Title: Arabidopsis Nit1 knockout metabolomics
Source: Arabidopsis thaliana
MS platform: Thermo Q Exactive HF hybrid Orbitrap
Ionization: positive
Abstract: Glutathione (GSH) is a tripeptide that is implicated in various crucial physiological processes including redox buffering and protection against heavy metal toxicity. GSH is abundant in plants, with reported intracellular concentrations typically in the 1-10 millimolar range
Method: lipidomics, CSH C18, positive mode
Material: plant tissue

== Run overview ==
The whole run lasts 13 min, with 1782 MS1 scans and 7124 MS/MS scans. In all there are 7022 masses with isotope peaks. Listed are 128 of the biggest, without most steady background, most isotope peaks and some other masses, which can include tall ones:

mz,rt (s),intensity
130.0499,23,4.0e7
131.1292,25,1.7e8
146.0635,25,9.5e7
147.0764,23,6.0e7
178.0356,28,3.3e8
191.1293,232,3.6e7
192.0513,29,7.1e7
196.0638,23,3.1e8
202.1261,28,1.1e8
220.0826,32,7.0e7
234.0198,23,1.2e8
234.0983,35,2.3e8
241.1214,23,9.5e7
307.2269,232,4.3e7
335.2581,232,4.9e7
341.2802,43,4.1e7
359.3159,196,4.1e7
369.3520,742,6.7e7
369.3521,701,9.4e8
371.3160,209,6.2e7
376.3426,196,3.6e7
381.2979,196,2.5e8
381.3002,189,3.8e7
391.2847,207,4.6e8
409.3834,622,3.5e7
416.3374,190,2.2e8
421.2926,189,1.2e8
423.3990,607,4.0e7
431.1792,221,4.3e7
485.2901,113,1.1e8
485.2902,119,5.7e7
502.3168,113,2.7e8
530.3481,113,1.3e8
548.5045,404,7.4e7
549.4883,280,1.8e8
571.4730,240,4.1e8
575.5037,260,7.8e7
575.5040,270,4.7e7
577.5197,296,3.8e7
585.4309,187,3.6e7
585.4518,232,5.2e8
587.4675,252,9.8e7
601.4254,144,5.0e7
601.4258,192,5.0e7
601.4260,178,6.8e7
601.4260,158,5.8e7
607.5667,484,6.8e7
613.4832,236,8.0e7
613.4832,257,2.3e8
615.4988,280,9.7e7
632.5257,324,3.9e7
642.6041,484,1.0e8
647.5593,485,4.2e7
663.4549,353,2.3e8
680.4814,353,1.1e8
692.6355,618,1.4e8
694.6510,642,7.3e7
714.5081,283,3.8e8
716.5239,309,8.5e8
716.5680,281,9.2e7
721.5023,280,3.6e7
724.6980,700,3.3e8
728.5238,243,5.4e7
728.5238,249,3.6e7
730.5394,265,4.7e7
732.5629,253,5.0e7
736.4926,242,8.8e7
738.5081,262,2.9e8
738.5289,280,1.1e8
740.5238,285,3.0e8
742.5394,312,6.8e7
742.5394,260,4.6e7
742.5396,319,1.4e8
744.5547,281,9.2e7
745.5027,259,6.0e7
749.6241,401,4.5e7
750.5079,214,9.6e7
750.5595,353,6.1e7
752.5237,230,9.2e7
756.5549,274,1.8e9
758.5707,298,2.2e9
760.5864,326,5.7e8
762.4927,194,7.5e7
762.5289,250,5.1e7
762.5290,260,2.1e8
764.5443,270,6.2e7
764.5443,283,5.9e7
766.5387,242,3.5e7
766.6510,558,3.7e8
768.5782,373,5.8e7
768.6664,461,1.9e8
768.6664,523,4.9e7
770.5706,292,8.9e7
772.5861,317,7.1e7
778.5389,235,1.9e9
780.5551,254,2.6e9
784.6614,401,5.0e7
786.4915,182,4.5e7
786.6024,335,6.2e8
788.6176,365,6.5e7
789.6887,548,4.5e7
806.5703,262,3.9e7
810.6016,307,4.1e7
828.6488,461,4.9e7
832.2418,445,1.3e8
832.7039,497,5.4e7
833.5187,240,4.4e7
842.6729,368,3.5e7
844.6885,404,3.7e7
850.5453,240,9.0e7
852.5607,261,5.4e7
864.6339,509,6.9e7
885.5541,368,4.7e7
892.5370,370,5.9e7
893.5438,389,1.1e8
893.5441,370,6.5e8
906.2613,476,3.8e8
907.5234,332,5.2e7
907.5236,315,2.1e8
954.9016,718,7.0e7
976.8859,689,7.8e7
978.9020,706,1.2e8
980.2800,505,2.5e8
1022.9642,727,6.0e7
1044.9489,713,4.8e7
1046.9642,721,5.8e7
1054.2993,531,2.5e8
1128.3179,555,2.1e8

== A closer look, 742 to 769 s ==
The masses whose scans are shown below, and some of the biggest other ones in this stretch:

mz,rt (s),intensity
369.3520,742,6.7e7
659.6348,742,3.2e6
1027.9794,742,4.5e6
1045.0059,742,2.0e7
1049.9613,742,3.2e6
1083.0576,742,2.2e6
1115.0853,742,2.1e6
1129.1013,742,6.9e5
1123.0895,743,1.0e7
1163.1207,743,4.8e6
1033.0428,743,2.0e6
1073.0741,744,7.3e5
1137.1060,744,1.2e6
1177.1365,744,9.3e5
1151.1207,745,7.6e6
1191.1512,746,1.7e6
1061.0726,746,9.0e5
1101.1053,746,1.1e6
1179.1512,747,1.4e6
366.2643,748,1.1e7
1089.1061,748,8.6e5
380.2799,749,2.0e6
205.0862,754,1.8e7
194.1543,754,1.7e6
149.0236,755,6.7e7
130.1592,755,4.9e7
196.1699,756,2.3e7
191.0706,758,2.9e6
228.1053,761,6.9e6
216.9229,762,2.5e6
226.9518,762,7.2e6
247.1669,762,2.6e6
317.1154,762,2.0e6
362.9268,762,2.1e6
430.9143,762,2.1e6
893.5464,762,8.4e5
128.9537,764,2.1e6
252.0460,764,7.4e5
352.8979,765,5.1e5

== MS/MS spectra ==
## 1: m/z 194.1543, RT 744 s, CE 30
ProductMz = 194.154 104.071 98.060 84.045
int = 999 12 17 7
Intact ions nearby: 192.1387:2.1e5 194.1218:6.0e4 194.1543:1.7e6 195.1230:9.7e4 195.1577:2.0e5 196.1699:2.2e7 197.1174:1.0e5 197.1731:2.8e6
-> The ion is C12H20NO+.
Peak assignments:
- 84.045 C4H6NO+ (loss of C8H14)
- 98.060 C5H8NO+ (loss of C7H12)
- 194.154 C12H20NO+ precursor

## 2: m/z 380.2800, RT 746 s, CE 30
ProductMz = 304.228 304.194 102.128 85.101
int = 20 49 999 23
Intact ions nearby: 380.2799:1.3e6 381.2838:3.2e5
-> Best ion formula, uncertain: C22H38NO4+.
Peak assignments:
- 102.128 C6H16N+

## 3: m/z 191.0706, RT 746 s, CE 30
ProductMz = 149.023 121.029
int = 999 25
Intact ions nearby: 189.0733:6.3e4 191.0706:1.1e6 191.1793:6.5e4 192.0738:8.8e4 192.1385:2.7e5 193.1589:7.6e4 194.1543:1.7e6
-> The ion is C11H11O3+.
Ranked candidates for C11H12O4 [M+H-H2O]+:
- 2-propoxycarbonylbenzoic acid, CCCOC(=O)c1ccccc1C(=O)O: 0.40
- none of these: 0.60
Peak assignments:
- 149.023 C8H5O3+ (loss of C3H6)

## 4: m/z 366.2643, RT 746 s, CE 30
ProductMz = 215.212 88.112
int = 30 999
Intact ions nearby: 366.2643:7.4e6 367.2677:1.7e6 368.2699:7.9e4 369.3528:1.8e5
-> The ion is C21H36NO4+.
Ranked candidates for C21H32O4 [M+NH4]+:
- CC(=O)C1(O)CCC2C3CCC4CC(O)CCC4(C)C3C(=O)CC21C: 0.10
- none of these: 0.90
Peak assignments:
- 88.112 C5H14N+

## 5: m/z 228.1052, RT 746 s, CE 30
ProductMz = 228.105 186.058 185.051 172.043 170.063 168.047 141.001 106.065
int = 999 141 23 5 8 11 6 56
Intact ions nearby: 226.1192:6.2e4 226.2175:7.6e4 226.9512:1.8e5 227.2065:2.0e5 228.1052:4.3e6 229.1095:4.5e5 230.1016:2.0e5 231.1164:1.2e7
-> Ion C11H18NO2S+; neutral C11H17NO2S, RDBE 4; structure open.
Peak assignments:
- 106.065 C7H8N+ (loss of C4H10O2S)
- 141.001 C6H5O2S+ (loss of C5H13N)
- 168.047 C8H10NOS+ (loss of C3H8O)
- 170.063 C8H12NOS+ (loss of C3H6O)
- 185.051 C8H11NO2S+•
- 186.058 C8H12NO2S+ (loss of C3H6)
- 228.105 C11H18NO2S+ precursor

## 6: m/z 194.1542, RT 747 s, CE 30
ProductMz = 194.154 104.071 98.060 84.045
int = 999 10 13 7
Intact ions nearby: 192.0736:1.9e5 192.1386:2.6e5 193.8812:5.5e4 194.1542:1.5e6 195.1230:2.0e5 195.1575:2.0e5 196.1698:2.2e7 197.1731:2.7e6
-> The ion is C12H20NO+.
Peak assignments:
- 84.045 C4H6NO+ (loss of C8H14)
- 98.060 C5H8NO+ (loss of C7H12)
- 194.154 C12H20NO+ precursor

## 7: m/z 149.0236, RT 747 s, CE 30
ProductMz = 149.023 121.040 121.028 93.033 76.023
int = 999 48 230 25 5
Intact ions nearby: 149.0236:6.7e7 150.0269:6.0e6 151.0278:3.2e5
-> The ion is C8H5O3+.
Peak assignments:
- 93.033 C6H5O+ (loss of C2O2)
- 121.028 C7H5O2+ (loss of CO)
- 149.023 C8H5O3+ precursor

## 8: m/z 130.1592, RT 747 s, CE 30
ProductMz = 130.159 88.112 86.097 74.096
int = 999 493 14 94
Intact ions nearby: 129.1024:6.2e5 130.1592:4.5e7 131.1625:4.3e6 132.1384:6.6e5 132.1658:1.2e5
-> The ion is C8H20N+.
Peak assignments:
- 74.096 C4H12N+ (loss of C4H8)
- 88.112 C5H14N+ (loss of C3H6)
- 130.159 C8H20N+ precursor

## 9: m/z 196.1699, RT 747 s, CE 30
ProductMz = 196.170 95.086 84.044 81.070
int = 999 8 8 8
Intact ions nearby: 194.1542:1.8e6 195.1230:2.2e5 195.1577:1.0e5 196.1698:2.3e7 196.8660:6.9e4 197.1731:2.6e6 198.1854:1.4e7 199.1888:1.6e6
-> The ion is C12H22NO+.
Peak assignments:
- 81.070 C6H9+ (loss of C6H13NO)
- 84.044 C4H6NO+ (loss of C8H16)
- 95.086 C7H11+ (loss of C5H11NO)
- 196.170 C12H22NO+ precursor

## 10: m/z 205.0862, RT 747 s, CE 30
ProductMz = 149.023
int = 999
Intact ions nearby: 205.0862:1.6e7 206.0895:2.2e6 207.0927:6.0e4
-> The ion is C12H13O3+.
Peak assignments:
- 149.023 C8H5O3+ (loss of C4H8)

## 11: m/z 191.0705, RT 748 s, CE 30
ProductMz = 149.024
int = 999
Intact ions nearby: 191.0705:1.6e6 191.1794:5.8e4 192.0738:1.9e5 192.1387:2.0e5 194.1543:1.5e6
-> The ion is C11H11O3+.
Ranked candidates for C11H12O4 [M+H-H2O]+:
- 2-propoxycarbonylbenzoic acid, CCCOC(=O)c1ccccc1C(=O)O: 0.30
- none of these: 0.70
Peak assignments:
- 149.024 C8H5O3+ (loss of C3H6)

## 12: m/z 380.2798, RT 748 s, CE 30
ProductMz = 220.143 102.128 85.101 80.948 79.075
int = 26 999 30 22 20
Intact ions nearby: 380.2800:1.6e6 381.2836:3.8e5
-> The ion is C22H38NO4+.
Peak assignments:
- 102.128 C6H16N+

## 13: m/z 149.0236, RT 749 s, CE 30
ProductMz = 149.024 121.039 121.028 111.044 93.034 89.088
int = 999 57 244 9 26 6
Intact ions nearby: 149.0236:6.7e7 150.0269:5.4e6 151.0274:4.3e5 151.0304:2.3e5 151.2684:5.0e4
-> The ion is C8H5O3+.
Peak assignments:
- 93.034 C6H5O+ (loss of C2O2)
- 121.028 C7H5O2+ (loss of CO)
- 149.024 C8H5O3+ precursor

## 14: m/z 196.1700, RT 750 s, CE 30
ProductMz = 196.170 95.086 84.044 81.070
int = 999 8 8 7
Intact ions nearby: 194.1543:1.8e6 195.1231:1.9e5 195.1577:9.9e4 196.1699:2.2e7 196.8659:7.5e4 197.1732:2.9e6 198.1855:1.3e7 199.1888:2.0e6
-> The ion is C12H22NO+.
Peak assignments:
- 81.070 C6H9+ (loss of C6H13NO)
- 84.044 C4H6NO+ (loss of C8H16)
- 95.086 C7H11+ (loss of C5H11NO)
- 196.170 C12H22NO+ precursor

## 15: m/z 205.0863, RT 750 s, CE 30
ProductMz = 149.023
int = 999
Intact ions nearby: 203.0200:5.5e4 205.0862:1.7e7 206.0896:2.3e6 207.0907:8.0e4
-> The ion is C12H13O3+.
Ranked candidates:
- 4-acetyl-2-prop-2-enoxybenzaldehyde, C=CCOc1cc(C(C)=O)ccc1C=O as [M+H]+: 0.07
- Monobutyl phthalate, CCCCOC(=O)c1ccccc1C(=O)O as [M+H-H2O]+: 0.03
- none of these: 0.90
Peak assignments:
- 149.023 C8H5O3+ (loss of C4H8)

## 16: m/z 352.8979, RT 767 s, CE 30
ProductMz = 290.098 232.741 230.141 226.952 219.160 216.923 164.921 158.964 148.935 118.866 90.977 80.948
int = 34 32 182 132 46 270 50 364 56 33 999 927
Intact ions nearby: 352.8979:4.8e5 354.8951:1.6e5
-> Reads as inorganic or metal-containing ion.

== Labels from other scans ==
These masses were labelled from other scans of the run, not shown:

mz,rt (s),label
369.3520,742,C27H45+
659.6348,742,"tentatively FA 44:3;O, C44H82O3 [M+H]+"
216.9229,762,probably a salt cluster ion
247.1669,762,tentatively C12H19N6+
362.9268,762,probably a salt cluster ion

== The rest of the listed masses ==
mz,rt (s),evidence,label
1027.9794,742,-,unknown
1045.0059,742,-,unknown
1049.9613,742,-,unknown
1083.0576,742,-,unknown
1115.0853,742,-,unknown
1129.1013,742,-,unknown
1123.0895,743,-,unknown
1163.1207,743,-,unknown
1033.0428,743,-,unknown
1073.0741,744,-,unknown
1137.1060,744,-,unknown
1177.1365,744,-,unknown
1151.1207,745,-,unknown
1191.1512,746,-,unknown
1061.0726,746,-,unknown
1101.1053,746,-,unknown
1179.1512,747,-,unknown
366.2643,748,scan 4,C21H36NO4+
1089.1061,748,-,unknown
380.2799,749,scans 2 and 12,tentatively C22H38NO4+
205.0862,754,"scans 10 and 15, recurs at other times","C12H13O3+ (perhaps background, or a peak's tail)"
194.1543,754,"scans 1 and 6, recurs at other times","C12H20NO+ (perhaps background, or a peak's tail)"
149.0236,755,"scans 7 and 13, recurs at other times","C8H5O3+ (perhaps background, or a peak's tail)"
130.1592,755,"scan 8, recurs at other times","C8H20N+ (perhaps background, or a peak's tail)"
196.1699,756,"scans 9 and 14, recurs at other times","C12H22NO+ (perhaps background, or a peak's tail)"
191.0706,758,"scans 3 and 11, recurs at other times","C11H11O3+ (perhaps background, or a peak's tail)"
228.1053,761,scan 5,C11H18NO2S+
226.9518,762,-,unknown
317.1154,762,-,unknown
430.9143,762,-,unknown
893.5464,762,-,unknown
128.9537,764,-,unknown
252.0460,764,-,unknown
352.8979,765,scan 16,probably an inorganic or metal-containing ion